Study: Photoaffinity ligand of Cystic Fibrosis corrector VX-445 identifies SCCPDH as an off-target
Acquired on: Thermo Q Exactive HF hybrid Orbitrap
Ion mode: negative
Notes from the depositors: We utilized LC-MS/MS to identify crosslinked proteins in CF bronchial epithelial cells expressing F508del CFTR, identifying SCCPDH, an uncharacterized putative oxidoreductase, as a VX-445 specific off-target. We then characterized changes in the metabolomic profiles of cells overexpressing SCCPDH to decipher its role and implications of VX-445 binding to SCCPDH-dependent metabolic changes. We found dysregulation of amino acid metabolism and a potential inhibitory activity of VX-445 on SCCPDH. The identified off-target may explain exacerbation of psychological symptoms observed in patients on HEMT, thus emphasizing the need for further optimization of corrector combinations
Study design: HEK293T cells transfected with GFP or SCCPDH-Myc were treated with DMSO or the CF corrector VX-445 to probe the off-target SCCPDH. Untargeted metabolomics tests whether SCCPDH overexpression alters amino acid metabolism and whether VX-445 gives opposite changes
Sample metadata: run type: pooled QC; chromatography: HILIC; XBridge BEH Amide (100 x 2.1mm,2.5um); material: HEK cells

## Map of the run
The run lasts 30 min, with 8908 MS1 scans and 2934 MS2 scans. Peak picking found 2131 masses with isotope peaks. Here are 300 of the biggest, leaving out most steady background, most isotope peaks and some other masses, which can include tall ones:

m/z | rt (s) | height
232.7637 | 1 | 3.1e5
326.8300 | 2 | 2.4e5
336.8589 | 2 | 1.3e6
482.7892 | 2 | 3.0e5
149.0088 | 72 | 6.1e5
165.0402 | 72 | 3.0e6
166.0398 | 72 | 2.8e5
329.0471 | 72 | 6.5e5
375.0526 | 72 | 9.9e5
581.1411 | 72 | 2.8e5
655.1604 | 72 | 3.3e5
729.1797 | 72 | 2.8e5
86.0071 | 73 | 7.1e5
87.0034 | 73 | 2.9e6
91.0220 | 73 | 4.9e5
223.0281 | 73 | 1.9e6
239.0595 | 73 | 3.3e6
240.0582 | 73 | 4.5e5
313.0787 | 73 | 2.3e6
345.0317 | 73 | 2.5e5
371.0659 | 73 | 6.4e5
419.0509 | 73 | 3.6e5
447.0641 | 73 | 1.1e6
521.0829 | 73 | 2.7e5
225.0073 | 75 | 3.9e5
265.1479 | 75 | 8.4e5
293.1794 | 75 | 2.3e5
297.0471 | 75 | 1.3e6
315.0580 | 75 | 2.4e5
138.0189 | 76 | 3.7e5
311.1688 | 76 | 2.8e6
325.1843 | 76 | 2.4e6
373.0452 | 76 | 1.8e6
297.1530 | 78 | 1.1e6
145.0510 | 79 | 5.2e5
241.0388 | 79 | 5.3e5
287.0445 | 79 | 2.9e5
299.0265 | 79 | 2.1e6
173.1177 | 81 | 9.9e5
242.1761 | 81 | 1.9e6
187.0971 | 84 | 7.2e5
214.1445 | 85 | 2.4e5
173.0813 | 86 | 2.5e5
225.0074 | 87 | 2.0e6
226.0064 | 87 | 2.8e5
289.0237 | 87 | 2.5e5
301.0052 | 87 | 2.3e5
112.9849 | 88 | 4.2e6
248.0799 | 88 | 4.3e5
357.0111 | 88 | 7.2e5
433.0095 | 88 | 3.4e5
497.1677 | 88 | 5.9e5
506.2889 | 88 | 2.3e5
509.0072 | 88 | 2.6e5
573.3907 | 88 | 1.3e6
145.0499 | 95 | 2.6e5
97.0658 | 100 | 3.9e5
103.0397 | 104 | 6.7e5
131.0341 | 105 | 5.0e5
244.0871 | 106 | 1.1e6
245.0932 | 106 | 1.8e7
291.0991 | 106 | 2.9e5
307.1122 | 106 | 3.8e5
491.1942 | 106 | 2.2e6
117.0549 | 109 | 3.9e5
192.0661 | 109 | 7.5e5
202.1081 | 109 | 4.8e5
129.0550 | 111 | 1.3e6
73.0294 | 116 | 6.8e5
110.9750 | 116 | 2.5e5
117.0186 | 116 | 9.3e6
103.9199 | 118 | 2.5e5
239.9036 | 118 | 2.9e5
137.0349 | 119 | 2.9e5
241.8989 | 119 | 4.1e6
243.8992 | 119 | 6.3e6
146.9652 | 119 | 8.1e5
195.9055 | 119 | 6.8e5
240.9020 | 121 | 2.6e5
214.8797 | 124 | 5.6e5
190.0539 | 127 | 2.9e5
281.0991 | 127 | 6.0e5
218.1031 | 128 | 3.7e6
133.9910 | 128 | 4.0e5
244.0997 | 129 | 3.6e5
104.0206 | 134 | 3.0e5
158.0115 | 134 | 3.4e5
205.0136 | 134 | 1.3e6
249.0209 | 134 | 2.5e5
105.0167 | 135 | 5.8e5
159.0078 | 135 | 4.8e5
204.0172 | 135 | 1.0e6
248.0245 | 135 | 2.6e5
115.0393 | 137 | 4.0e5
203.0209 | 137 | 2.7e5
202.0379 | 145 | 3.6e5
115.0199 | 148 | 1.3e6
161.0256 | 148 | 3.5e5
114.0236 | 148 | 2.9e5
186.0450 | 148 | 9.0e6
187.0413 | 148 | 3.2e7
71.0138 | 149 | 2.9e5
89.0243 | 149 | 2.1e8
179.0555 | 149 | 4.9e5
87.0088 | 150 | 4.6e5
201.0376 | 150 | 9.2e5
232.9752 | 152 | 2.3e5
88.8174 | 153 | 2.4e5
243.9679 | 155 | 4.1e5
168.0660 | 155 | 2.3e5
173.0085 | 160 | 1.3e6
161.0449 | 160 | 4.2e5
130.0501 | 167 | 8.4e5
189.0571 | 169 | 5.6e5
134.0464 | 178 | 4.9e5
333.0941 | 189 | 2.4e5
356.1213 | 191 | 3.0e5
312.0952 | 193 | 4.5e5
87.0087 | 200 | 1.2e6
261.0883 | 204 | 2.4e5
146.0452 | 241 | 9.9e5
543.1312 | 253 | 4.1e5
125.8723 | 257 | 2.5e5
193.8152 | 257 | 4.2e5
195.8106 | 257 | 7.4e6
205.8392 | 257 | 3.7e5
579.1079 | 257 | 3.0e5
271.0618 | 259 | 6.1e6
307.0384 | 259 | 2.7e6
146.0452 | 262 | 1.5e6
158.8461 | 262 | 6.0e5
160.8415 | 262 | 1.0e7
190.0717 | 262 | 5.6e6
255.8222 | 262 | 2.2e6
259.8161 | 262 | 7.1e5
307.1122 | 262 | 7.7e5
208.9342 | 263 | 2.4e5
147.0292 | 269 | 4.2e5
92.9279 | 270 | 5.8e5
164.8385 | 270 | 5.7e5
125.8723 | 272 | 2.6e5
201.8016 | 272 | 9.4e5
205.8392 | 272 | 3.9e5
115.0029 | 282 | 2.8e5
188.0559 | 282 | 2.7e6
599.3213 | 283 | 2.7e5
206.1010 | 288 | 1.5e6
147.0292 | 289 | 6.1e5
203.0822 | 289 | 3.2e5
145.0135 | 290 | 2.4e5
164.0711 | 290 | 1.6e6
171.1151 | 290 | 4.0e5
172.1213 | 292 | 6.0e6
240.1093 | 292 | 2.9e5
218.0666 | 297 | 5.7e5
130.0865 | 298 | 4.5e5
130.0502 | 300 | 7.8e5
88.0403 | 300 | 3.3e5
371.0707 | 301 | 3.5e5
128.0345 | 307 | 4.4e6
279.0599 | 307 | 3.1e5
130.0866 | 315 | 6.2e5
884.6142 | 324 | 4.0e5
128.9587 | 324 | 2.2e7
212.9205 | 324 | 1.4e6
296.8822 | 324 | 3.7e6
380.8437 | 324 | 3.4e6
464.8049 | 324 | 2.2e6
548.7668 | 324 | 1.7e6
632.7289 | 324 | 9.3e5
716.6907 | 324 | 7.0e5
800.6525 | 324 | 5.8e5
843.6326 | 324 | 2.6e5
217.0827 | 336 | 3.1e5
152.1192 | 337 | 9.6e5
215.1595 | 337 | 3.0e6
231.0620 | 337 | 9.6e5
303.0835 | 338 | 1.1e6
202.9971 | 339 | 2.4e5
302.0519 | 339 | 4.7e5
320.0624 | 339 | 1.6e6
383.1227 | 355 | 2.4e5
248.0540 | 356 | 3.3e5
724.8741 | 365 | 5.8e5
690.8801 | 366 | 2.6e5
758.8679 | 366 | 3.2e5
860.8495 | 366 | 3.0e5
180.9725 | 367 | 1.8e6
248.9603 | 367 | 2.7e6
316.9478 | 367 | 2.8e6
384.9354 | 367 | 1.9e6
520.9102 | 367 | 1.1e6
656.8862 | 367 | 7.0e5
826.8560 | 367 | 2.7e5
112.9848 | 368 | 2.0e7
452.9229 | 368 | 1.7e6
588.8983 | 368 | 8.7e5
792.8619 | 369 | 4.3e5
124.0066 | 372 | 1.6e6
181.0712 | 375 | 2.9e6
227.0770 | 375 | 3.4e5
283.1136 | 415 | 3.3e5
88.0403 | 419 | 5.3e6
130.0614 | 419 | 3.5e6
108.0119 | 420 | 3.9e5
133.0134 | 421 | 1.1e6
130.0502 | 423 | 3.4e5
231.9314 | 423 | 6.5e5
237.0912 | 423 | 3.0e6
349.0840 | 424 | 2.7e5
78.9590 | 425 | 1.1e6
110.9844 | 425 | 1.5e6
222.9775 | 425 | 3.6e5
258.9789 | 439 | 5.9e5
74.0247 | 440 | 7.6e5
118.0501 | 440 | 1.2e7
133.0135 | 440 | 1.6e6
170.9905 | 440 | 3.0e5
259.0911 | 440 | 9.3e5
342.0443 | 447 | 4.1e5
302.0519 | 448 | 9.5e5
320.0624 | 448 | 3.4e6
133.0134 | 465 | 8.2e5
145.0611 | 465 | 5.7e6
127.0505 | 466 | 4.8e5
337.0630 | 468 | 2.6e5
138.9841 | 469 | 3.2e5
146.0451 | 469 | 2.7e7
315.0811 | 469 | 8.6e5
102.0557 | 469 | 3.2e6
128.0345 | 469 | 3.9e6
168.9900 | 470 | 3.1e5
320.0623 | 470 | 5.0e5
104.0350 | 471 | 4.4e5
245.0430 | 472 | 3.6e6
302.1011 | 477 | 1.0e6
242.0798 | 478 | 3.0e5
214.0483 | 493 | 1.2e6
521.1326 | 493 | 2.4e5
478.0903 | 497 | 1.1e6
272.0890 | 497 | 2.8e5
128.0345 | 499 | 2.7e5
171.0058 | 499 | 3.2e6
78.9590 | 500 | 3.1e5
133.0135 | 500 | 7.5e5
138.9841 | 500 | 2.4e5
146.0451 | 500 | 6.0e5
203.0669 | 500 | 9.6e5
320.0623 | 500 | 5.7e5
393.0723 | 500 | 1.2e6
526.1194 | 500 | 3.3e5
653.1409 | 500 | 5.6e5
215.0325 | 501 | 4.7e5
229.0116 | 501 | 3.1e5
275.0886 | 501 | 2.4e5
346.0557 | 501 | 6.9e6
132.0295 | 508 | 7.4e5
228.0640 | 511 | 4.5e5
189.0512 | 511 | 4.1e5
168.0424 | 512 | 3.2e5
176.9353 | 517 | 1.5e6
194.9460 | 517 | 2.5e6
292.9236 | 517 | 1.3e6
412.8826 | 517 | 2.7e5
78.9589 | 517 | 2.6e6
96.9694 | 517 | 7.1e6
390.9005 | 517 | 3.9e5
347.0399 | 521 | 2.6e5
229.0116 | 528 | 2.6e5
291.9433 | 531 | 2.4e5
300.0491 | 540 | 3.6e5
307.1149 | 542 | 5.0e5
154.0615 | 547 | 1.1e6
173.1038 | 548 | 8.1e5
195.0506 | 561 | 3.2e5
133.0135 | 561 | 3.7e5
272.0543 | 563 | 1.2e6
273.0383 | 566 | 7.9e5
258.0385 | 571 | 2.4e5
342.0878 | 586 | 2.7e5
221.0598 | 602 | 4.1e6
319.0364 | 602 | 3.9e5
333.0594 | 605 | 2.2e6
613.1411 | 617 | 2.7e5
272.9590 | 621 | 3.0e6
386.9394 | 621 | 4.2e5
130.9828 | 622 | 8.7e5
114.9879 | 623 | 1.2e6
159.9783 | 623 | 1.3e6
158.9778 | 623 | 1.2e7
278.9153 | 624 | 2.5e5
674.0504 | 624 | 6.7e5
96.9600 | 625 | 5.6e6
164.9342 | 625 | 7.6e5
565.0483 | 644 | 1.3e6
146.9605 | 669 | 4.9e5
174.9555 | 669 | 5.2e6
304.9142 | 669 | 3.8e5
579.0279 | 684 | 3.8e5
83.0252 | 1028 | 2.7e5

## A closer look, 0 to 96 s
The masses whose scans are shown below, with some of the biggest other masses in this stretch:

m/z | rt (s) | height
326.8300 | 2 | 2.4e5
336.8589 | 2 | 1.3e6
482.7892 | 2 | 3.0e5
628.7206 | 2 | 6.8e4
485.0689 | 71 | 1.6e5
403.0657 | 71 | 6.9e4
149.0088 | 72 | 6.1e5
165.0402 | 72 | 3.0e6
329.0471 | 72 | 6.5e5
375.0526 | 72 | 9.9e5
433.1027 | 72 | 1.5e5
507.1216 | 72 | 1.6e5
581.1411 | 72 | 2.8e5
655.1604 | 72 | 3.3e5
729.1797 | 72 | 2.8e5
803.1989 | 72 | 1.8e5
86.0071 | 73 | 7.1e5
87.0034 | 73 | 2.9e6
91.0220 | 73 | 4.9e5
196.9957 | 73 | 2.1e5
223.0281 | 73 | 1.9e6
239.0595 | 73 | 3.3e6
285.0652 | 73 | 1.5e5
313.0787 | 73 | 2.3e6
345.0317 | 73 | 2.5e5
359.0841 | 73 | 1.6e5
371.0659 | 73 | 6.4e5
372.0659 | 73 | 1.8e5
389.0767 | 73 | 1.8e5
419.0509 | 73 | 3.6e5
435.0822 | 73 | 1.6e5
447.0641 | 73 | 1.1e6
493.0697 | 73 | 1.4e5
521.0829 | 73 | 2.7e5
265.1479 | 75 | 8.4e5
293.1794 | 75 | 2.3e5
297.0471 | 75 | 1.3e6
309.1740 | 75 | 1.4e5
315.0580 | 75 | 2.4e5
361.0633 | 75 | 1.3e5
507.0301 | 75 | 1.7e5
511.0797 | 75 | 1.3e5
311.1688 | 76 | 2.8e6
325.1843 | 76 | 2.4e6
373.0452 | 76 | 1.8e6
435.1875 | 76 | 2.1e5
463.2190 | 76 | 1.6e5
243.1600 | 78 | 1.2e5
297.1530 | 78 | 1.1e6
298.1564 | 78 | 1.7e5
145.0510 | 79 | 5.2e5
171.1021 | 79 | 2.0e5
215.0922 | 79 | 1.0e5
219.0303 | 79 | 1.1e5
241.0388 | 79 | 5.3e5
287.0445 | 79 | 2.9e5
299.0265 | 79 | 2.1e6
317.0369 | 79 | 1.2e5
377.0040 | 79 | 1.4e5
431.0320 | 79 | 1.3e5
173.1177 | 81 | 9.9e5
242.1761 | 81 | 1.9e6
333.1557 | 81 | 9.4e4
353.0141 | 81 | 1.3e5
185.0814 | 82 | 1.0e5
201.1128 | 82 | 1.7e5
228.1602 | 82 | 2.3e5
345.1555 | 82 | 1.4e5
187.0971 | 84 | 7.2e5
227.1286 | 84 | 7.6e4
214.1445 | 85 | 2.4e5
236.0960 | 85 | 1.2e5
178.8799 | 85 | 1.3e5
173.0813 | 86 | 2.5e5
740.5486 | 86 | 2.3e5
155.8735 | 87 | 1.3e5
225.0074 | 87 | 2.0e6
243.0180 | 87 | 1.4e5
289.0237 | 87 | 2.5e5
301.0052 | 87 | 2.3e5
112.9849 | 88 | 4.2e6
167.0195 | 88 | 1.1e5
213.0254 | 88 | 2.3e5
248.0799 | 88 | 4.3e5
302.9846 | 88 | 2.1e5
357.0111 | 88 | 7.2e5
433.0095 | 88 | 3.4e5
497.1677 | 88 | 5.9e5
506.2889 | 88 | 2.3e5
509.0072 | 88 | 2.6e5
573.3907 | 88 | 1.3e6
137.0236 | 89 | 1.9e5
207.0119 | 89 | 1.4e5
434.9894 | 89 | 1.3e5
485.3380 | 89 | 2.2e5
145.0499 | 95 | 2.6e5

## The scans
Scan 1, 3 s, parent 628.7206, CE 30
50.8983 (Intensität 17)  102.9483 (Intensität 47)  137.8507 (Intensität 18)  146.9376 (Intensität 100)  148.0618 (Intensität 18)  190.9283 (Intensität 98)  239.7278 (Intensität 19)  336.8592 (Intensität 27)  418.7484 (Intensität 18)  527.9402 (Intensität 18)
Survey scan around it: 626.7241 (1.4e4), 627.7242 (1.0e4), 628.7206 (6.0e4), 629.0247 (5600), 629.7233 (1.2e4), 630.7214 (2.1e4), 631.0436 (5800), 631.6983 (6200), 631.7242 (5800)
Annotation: Likely inorganic or metal-containing ion. Estimated probability 0.80.

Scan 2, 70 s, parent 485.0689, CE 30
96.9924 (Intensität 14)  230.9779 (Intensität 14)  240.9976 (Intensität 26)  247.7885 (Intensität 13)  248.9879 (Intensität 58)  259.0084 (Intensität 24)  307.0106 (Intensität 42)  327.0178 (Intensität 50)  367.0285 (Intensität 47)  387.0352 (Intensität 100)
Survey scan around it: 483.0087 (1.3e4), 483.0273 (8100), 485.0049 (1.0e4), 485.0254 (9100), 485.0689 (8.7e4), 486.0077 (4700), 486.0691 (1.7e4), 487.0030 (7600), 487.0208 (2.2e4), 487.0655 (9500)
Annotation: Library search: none. Candidate ion formulas, none certain: C19H21N2O9S2-, score 0.14.

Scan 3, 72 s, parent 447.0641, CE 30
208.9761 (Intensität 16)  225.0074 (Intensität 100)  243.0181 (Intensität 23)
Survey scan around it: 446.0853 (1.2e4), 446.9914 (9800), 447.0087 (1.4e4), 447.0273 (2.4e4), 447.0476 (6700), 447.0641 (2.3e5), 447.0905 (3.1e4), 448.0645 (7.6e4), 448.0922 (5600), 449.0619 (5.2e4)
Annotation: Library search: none. Candidate ion formulas, none certain: C17H21O10P2-, score 0.24.

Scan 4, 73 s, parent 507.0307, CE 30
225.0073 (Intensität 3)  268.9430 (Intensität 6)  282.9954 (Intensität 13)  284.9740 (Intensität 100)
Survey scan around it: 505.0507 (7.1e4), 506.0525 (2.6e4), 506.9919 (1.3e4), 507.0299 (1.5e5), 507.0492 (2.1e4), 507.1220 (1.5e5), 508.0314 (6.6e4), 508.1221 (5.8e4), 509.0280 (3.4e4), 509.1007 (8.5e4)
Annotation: Likely inorganic or metal-containing ion. Estimated probability 0.80. The spectrum may be mixed.

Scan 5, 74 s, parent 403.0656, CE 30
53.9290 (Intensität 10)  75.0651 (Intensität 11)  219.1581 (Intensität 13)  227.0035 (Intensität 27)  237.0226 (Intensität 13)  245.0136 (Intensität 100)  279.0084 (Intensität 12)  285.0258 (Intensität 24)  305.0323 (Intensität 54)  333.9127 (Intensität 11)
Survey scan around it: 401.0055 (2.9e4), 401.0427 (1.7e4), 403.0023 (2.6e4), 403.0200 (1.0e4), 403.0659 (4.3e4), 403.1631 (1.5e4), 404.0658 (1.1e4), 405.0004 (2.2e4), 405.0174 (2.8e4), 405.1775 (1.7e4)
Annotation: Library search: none. Candidate ion formulas, none certain: C13H16N4O9P-, score 0.29. The spectrum may be mixed.

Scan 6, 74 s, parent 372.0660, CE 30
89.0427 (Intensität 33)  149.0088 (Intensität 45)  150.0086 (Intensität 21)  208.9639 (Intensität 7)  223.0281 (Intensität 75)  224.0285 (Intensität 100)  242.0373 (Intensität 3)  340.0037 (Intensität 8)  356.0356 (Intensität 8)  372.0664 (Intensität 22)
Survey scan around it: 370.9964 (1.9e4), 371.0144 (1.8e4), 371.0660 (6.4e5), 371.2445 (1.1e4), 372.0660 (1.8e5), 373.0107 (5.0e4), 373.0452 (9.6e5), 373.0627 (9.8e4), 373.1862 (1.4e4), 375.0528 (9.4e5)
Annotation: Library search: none. Candidate ion formulas, none certain: C17H14N3O5S-, score 0.71. The first would be C17H15N3O5S as [M-H]-.

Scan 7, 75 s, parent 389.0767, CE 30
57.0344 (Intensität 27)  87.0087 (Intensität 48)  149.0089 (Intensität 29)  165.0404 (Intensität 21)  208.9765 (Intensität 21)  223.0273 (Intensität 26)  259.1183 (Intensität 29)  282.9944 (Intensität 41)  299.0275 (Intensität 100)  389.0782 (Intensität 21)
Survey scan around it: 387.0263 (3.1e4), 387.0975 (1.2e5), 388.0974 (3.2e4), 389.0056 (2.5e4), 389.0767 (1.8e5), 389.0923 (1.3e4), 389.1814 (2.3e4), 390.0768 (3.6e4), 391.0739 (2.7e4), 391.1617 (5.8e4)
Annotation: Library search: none. Candidate ion formulas, none certain: C13H17N4O8S-, score 0.24.

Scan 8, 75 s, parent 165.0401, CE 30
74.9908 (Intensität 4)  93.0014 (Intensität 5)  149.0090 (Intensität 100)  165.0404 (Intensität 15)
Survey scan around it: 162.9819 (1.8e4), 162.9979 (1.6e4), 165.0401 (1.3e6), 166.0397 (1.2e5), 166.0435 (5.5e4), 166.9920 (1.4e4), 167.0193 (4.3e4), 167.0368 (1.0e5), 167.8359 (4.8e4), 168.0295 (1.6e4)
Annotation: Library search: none. Candidate ion formulas, none certain: C4H4F3N4-, score 0.56. The first would be C4H5F3N4 as [M-H]-.

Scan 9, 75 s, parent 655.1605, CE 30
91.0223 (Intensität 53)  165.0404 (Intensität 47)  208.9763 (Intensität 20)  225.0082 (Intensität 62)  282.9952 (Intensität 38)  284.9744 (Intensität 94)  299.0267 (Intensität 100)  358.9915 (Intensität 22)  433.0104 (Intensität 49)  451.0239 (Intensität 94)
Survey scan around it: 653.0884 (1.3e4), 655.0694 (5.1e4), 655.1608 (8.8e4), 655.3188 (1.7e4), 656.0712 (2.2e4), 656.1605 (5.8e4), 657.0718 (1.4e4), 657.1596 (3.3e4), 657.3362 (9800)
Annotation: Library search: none. Formula: undetermined.

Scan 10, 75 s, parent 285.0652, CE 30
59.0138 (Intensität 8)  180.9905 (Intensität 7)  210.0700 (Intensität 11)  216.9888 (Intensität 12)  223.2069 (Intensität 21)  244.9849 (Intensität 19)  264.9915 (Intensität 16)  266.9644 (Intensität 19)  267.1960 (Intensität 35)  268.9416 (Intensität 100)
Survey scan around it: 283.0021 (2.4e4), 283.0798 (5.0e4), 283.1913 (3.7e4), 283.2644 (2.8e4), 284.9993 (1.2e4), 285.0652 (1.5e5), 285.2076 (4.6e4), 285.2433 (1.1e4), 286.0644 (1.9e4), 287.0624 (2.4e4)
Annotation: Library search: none. Formula: undetermined.

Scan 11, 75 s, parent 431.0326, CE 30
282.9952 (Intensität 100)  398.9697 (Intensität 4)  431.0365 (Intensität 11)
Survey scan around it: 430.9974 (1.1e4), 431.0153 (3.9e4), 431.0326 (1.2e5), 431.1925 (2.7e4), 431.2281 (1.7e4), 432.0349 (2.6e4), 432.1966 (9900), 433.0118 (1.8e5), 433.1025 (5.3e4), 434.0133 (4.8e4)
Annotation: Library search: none. Candidate ion formulas, none certain: C13H19O12S2-, score 0.67.

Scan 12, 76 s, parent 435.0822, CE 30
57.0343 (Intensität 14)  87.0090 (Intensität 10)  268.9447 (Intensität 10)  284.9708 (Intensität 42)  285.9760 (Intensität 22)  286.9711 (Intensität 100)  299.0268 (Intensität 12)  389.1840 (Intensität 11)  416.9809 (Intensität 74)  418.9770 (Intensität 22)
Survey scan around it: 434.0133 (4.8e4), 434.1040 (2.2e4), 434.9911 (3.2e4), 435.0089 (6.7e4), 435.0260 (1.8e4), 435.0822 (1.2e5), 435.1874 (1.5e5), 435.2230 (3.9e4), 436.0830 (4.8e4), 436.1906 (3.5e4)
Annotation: Likely inorganic or metal-containing ion. Estimated probability 0.80. The spectrum may be mixed.

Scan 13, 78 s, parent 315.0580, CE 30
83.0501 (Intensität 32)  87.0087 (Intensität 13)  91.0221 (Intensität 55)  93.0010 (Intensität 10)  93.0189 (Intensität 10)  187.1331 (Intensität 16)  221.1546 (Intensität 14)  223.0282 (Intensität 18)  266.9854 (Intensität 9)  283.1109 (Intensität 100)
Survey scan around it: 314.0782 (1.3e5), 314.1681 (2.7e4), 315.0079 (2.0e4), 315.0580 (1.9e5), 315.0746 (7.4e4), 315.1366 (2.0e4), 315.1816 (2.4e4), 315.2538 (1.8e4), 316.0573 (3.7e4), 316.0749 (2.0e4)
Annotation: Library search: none. Formula: undetermined. The spectrum may be mixed.

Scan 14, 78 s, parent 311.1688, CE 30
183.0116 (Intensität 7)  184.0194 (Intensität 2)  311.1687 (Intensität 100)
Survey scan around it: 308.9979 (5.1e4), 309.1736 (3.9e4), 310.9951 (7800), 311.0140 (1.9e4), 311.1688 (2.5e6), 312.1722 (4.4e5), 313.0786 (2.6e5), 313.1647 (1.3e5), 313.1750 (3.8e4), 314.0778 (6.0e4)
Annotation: Tentatively 4-undecan-3-ylbenzenesulfonic acid, CCCCCCCCC(CC)c1ccc(S(=O)(=O)O)cc1 or a related isomer (C17H28O3S, [M-H]-). Estimated probability 0.51. Likely class: Benzene and substituted derivatives.
Ranked candidates for C17H28O3S [M-H]-:
4-undecan-3-ylbenzenesulfonic acid, CCCCCCCCC(CC)c1ccc(S(=O)(=O)O)cc1 15%
4-undecan-2-ylbenzenesulfonic acid, CCCCCCCCCC(C)c1ccc(S(=O)(=O)O)cc1 8%
C11-LAS, CCCCCCC(CCCC)c1ccc(S(=O)(=O)O)cc1 3%
something else 74%
Annotated peaks:
311.1687 = C17H27O3S- (precursor)
183.0116 = C8H7O3S- (C9H20 lost)

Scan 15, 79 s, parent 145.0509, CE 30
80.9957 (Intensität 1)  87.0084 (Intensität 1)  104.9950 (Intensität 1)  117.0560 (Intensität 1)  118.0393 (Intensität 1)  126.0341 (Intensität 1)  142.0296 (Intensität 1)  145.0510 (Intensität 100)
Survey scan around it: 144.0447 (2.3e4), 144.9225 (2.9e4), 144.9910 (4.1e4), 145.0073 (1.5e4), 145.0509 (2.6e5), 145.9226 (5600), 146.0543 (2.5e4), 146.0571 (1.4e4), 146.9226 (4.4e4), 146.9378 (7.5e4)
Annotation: Tentative composition C6H9O4-.

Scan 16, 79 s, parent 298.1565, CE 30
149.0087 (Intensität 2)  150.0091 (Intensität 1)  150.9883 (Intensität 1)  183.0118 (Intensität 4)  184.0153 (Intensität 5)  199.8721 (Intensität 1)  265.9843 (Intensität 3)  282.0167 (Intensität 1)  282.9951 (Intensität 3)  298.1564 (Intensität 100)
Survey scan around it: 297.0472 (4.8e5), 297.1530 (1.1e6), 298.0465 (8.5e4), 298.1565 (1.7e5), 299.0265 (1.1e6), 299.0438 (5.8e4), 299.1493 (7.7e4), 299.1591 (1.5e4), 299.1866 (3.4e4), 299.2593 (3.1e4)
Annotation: Ion formula C16H25O3S-; adduct and structure open. The selected precursor is its M+1 isotope peak.

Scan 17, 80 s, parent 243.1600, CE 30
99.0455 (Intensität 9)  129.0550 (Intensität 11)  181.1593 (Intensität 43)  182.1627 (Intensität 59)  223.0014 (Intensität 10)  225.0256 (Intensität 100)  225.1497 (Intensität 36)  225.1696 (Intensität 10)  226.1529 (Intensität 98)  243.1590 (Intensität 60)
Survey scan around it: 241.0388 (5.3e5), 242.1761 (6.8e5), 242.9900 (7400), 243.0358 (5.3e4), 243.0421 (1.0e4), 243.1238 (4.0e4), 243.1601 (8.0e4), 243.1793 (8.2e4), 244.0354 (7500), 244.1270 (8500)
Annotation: Ion formula C13H23O4-; adduct and structure open. The spectrum may be mixed.

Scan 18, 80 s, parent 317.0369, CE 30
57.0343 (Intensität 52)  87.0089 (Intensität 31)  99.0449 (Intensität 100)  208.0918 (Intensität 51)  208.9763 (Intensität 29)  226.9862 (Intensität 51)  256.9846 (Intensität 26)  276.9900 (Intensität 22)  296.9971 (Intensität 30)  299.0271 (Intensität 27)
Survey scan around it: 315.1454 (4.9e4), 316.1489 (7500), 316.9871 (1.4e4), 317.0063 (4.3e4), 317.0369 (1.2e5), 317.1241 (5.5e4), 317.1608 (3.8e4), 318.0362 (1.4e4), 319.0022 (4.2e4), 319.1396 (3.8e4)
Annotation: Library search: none. Formula: undetermined. The spectrum may be mixed.

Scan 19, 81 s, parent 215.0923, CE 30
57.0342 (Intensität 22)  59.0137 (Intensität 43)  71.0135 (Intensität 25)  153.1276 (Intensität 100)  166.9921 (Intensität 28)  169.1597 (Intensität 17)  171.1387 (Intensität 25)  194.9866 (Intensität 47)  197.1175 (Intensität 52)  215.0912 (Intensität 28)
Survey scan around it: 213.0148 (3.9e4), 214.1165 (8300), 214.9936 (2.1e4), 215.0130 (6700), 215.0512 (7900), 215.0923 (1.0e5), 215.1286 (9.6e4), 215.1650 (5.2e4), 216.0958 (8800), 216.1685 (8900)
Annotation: Ion formula C10H15O5-; adduct and structure open. This scan alone may not settle the call. The spectrum may be mixed.

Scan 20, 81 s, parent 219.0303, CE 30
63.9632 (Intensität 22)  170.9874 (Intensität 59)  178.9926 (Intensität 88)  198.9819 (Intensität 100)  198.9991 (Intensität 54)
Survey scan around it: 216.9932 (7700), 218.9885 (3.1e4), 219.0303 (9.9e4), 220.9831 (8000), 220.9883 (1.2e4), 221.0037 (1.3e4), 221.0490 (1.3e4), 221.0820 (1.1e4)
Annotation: Tentative composition C11H7O5-. Much of the strong signal is not assigned to this ion.

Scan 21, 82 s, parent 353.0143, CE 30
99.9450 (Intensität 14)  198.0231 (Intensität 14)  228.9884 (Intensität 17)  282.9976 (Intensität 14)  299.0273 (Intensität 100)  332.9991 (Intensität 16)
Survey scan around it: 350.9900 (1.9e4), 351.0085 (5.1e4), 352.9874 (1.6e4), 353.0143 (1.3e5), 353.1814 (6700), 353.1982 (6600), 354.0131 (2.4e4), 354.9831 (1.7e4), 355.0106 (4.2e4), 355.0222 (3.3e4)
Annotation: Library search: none. Candidate ion formulas, none certain: C18H10ClN2O2S-, score 0.09.

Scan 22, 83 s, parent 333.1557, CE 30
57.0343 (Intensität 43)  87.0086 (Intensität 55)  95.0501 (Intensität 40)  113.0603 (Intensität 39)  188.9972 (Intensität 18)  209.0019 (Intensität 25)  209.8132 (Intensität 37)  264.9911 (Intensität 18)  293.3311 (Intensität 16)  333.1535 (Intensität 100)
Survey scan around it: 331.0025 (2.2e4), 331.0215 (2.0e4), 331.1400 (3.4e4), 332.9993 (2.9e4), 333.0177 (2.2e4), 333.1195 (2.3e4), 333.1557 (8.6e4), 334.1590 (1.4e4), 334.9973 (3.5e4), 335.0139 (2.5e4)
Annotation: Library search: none. Candidate ion formulas, none certain: C15H25O8-, score 0.16; C14H26N2O5P-, score 0.10; C16H21N4O4-, score 0.09.

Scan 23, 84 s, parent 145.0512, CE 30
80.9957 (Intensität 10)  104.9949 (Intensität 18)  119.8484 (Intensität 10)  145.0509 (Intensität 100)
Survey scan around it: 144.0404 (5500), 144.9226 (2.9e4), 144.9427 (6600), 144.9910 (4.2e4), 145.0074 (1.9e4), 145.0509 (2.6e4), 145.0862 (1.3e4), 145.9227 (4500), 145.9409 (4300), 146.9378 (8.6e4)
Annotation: Tentative composition C6H9O4-. The spectrum may be mixed.

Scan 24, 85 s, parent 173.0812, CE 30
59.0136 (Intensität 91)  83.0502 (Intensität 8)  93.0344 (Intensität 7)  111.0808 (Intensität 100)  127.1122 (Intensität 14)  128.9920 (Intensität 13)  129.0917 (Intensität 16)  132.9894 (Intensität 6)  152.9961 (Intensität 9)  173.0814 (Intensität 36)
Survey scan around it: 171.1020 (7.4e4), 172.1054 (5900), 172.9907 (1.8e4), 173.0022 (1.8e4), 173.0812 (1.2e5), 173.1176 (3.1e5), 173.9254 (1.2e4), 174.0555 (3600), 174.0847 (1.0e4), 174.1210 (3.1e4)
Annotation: Ion formula C8H13O4-; adduct and structure open. Estimated probability 1.00. Likely class: Fatty Acyls.
Annotated peaks:
173.0814 = C8H13O4- (precursor)
129.0917 = C7H13O2- (CO2 lost)
111.0808 = C7H11O- (CH2O3 lost)
93.0344 = C6H5O-
83.0502 = C5H7O- (C3H6O3 lost)
59.0136 = C2H3O2- (C6H10O2 lost)

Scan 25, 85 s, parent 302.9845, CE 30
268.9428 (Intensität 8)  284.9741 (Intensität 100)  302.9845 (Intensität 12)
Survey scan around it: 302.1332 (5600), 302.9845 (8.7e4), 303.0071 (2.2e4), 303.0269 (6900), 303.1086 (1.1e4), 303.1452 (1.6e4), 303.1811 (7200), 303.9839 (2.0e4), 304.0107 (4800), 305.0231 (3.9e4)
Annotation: Likely inorganic or metal-containing ion. Estimated probability 0.80.

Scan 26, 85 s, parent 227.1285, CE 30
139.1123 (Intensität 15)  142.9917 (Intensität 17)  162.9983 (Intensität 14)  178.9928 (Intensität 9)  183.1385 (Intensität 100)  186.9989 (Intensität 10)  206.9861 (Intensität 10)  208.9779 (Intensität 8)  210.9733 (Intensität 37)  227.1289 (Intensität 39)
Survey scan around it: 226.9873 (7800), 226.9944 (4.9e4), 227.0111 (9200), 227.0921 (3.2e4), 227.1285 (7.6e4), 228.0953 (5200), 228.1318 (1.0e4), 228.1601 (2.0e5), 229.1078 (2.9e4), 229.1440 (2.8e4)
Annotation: Ion C12H19O4-, likely [M-H]- of C12H20O4; structure open. Estimated probability 0.99.
Ranked candidates for C12H20O4 [M-H]-:
5-Heptyltetrahydro-2-oxo-3-furancarboxylic acid, CCCCCCCC1CC(C(=O)O)C(=O)O1 5%
CCCCCCC1C(=O)OC(C)C1C(=O)O (in silico) 5%
something else 90%
Annotated peaks:
227.1289 = C12H19O4- (precursor)
183.1385 = C11H19O2- (CO2 lost)
139.1123 = C9H15O- (C3H4O3 lost)

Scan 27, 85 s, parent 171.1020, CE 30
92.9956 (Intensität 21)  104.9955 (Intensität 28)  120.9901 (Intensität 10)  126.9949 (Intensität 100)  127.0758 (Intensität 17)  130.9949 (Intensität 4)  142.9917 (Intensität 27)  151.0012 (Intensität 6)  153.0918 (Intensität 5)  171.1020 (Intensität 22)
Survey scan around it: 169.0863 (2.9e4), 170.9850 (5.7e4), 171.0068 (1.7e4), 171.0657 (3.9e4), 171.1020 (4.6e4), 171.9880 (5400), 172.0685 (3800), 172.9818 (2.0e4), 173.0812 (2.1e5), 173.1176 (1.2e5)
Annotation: Tentative composition C9H15O3-. This scan alone may not settle the call. Much of the strong signal is not assigned to this ion. The spectrum may be mixed.

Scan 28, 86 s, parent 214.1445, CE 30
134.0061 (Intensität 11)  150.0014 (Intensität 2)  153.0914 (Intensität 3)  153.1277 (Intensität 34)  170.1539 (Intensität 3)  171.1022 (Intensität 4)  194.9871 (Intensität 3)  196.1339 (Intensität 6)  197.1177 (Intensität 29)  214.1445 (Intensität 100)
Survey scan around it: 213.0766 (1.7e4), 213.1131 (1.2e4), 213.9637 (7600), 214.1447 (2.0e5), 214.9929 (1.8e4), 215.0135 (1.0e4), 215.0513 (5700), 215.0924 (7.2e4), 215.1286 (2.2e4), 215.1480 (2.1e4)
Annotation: Ion C11H20NO3-, likely [M-H]- of C11H21NO3; structure open. Estimated probability 0.97. Likely class: Fatty Acyls.
Ranked candidates for C11H21NO3 [M-H]-:
11-amino-11-oxoundecanoic acid, NC(=O)CCCCCCCCCC(=O)O (in silico) 17%
something else 83%
Annotated peaks:
214.1445 = C11H20NO3- (precursor)
197.1177 = C11H17O3- (NH3 lost)
196.1339 = C11H18NO2- (H2O lost)
171.1022 = C9H15O3- (C2H5N lost)
170.1539 = C10H20NO- (CO2 lost)
153.1277 = C10H17O- (CH3NO2 lost)
153.0914 = C9H13O2- (C2H7NO lost)

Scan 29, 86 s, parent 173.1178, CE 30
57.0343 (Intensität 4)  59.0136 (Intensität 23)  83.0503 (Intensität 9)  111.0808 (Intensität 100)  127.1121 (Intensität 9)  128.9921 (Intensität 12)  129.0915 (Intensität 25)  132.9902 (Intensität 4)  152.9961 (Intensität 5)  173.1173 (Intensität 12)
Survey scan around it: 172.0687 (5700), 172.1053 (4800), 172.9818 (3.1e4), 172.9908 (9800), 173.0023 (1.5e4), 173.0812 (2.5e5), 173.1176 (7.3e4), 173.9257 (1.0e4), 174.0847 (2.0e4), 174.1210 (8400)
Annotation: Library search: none. Candidate ion formulas, none certain: C9H17O3-, score 0.91. Assuming C9H17O3-: fragment formulas: 129.0915 C7H13O2-, 127.1121 C8H15O-, 111.0808 C7H11O-, 83.0503 C5H7O-, 59.0136 C2H3O2-, 57.0343 C3H5O-. The spectrum may be mixed.

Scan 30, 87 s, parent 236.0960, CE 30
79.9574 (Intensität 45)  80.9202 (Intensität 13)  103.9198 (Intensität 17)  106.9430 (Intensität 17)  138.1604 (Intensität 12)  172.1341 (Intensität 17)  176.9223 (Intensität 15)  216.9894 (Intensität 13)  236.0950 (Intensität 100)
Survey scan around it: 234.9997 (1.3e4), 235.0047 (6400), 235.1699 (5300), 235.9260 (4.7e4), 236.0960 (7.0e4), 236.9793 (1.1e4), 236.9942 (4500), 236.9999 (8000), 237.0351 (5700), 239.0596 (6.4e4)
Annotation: Ion formula C9H18NO4S-; adduct and structure open. This scan alone may not settle the call.

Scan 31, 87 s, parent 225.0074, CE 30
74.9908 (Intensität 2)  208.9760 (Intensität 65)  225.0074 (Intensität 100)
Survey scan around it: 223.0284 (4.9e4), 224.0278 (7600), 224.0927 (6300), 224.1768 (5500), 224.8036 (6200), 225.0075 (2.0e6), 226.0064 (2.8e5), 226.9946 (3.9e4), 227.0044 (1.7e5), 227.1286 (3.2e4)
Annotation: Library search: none. Candidate ion formulas, none certain: C6H9O7S-, score 0.56. The first would be C6H10O7S as [M-H]-.

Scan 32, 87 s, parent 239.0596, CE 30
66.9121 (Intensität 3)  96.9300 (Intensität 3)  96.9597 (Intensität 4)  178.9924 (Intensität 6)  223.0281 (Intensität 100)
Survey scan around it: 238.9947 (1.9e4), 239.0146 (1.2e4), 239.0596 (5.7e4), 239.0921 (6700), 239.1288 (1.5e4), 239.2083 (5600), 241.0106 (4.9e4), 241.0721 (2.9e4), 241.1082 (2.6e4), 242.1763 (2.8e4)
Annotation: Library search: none. Candidate ion formulas, none certain: C8H15O6S-, score 0.16. The spectrum may be mixed.

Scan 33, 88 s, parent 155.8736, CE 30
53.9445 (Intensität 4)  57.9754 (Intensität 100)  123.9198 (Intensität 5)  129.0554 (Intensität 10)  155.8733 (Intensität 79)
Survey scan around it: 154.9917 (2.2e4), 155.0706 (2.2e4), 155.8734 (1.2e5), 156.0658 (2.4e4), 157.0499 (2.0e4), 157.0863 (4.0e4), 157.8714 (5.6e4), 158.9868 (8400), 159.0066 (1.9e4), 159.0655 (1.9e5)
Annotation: Likely inorganic or metal-containing ion. Estimated probability 0.65.

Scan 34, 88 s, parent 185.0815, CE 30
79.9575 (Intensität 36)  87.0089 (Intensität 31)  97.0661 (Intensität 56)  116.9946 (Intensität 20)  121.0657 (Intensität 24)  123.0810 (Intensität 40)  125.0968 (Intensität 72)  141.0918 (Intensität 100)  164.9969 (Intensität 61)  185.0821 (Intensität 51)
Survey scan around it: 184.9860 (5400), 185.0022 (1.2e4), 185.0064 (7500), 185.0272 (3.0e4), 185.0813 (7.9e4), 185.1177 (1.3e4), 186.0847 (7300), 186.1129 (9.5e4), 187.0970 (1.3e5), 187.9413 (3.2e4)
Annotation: Ion formula C9H13O4-; adduct and structure open. Estimated probability 1.00.
Annotated peaks:
185.0821 = C9H13O4- (precursor)
141.0918 = C8H13O2- (CO2 lost)
123.0810 = C8H11O- (CH2O3 lost)
121.0657 = C8H9O- (CH2O2 + H2O lost)
97.0661 = C6H9O- (C3H4O3 lost)
87.0089 = C3H3O3- (C6H10O lost)

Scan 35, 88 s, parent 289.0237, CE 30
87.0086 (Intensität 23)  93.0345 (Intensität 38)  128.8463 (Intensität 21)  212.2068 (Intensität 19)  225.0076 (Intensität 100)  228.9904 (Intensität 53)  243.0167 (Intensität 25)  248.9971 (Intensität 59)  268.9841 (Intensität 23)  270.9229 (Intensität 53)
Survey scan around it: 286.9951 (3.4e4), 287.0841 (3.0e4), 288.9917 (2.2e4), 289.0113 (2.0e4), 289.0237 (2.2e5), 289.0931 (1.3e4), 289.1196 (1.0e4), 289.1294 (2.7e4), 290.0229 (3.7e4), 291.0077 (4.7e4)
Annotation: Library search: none. Formula: undetermined. Mass differences fit CH2O2 to 243.0167, CH2O2 + H2O to 225.0076.

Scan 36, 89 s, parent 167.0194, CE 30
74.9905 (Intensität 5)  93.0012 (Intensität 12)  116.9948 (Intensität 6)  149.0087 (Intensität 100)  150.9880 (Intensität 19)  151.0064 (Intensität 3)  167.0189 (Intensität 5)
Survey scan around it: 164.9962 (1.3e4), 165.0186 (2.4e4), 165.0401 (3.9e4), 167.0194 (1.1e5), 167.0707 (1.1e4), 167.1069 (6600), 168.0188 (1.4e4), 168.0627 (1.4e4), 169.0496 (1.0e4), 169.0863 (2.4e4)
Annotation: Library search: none. Candidate ion formulas, none certain: C5H3N4O3-, score 0.26; C5H11O2S2-, score 0.13. Mass differences fit H2O to 149.0087.

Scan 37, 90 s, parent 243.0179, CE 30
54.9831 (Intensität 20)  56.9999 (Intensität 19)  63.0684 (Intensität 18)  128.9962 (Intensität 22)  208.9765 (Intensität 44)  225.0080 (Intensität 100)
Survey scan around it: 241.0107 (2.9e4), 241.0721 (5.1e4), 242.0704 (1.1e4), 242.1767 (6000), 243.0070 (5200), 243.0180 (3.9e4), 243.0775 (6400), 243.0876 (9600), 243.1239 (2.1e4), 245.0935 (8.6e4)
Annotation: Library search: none. Candidate ion formulas, none certain: C9H8ClN2O4-, score 0.22. Mass differences fit H2O to 225.0080. The spectrum may be mixed.

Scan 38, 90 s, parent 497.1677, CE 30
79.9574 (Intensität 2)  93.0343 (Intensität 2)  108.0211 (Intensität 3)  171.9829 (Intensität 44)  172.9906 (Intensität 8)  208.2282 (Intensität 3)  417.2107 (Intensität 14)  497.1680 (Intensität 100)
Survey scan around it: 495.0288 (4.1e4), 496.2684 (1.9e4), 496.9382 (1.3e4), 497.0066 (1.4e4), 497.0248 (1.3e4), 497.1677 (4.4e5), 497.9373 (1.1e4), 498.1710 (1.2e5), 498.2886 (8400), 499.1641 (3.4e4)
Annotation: Ion C24H33O7S2-, likely [M-H]- of C24H34O7S2; structure open. Estimated probability 0.96. Likely class: Benzene and substituted derivatives.
Ranked candidates for C24H34O7S2 [M-H]-:
4-dodecyl-2-(4-sulfophenoxy)benzenesulfonic acid, CCCCCCCCCCCCc1ccc(S(=O)(=O)O)c(Oc2ccc(S(=O)(=O)O)cc2)c1 22%
2-dodecyl-4-(4-sulfophenoxy)benzenesulfonic acid, CCCCCCCCCCCCc1cc(Oc2ccc(S(=O)(=O)O)cc2)ccc1S(=O)(=O)O 7%
2-dodecyl-6-(4-sulfophenoxy)benzenesulfonic acid, CCCCCCCCCCCCc1cccc(Oc2ccc(S(=O)(=O)O)cc2)c1S(=O)(=O)O 7%
2-dodecyl-3-(2-sulfophenoxy)benzenesulfonic acid, CCCCCCCCCCCCc1c(Oc2ccccc2S(=O)(=O)O)cccc1S(=O)(=O)O 5%
5-dodecyl-2-(4-sulfophenoxy)benzenesulfonic acid, CCCCCCCCCCCCc1ccc(Oc2ccc(S(=O)(=O)O)cc2)c(S(=O)(=O)O)c1 4%
something else 55%
Annotated peaks:
497.1680 = C24H33O7S2- (precursor)
417.2107 = C24H33O4S- (SO3 lost)
172.9906 = C6H5O4S-
93.0343 = C6H5O-

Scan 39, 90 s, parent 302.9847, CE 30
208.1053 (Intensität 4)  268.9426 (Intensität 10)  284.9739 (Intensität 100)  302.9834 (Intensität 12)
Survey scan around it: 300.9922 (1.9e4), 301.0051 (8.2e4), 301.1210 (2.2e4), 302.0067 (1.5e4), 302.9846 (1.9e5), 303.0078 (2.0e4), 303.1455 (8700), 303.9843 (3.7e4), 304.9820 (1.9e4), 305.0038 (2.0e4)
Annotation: Likely inorganic or metal-containing ion. Estimated probability 0.80.

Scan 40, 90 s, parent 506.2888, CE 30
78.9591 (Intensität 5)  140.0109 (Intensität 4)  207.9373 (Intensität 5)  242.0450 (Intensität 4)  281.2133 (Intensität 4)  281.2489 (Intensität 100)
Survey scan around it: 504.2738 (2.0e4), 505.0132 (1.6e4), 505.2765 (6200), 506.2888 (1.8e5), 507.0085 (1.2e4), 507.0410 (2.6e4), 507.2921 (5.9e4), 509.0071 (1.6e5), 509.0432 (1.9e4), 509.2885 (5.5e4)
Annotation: Ion C24H45NO8P-, likely [M-H]- of C24H46NO8P; structure open. Estimated probability 0.97.
Ranked candidates for C24H46NO8P [M-H]-:
CCCCCCCCC=CCCCCCCCC(=O)OCC(COP(=O)(O)OCCN)OC=O (in silico) 15%
CCCCCCCCC=CCCCCCCCC(=O)OC(COC=O)COP(=O)(O)OCCN (in silico) 8%
something else 77%
Annotated peaks:
281.2489 = C18H33O2-
140.0109 = C2H7NO4P-
78.9591 = O3P-

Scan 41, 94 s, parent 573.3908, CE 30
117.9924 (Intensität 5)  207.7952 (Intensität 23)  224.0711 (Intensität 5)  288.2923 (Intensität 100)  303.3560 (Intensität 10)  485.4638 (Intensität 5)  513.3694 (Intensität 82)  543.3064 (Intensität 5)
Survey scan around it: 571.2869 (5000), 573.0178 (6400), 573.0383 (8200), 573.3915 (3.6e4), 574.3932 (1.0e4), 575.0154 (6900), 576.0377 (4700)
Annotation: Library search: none. Candidate ion formulas, none certain: C33H53N2O6-, score 0.18. Mass differences fit C2H4O2 to 513.3694.

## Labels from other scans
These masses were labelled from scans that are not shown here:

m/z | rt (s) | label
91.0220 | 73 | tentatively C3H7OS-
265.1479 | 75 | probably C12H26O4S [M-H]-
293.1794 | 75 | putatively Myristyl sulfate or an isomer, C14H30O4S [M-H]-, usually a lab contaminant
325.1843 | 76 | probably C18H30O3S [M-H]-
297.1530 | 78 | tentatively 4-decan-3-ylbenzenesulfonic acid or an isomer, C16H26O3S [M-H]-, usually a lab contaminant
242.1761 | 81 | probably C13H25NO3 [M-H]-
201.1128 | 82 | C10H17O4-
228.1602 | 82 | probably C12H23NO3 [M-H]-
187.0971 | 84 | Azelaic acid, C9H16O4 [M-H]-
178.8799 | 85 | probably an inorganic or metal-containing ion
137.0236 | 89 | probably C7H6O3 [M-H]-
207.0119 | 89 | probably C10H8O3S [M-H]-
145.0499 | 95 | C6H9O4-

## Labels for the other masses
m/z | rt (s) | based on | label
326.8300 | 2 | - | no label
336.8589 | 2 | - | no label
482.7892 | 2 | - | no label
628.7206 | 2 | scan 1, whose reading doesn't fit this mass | no label
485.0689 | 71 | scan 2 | no label
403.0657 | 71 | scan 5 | no label
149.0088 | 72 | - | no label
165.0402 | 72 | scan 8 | no label
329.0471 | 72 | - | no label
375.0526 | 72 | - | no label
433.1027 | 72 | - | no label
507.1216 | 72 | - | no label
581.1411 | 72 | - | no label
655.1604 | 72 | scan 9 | no label
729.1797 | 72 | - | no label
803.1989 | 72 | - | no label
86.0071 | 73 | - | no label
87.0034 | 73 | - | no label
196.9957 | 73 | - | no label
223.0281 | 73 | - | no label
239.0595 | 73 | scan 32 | no label
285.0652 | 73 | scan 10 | no label
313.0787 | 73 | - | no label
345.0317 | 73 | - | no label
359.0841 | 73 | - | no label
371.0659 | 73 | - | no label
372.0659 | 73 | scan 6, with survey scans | probably an isotope peak of 371.0659
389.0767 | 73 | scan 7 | no label
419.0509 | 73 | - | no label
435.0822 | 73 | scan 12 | probably an inorganic or metal-containing ion
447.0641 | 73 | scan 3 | no label
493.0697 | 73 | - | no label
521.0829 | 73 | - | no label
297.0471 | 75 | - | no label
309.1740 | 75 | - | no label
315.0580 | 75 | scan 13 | no label
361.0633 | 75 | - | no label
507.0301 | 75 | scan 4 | probably an inorganic or metal-containing ion
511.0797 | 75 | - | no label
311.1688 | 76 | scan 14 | tentatively 4-undecan-3-ylbenzenesulfonic acid or an isomer, C17H28O3S [M-H]-, usually a lab contaminant
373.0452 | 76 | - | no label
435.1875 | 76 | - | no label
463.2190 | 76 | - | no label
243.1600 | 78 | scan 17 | probably C13H23O4- (the spectrum may be mixed)
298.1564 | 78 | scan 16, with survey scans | probably an isotope peak of 297.1530
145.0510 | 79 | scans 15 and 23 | tentatively C6H9O4-
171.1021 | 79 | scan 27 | tentatively C9H15O3- (the spectrum may be mixed)
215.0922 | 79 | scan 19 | probably C10H15O5- (the spectrum may be mixed)
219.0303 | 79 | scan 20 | tentatively C11H7O5- (the spectrum may be mixed)
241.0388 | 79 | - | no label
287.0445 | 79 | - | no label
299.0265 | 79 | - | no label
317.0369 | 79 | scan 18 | no label
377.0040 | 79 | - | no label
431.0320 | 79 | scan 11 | no label
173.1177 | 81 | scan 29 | no label
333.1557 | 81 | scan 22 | no label
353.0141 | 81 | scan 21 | no label
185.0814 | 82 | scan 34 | C9H13O4-
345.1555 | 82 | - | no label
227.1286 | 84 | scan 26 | probably C12H20O4 [M-H]-
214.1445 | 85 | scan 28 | probably C11H21NO3 [M-H]-
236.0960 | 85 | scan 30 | probably C9H18NO4S-
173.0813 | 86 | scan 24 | C8H13O4-
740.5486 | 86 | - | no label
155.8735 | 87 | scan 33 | probably an inorganic or metal-containing ion
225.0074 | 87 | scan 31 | no label
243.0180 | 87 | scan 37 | no label
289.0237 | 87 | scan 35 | no label
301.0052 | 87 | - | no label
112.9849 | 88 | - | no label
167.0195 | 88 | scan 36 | no label
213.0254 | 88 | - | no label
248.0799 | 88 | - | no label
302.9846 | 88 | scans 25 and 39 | probably an inorganic or metal-containing ion
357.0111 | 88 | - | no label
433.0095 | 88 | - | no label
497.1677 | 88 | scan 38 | probably C24H34O7S2 [M-H]-
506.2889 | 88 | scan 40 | probably C24H46NO8P [M-H]-
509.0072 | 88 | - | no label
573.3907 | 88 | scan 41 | no label
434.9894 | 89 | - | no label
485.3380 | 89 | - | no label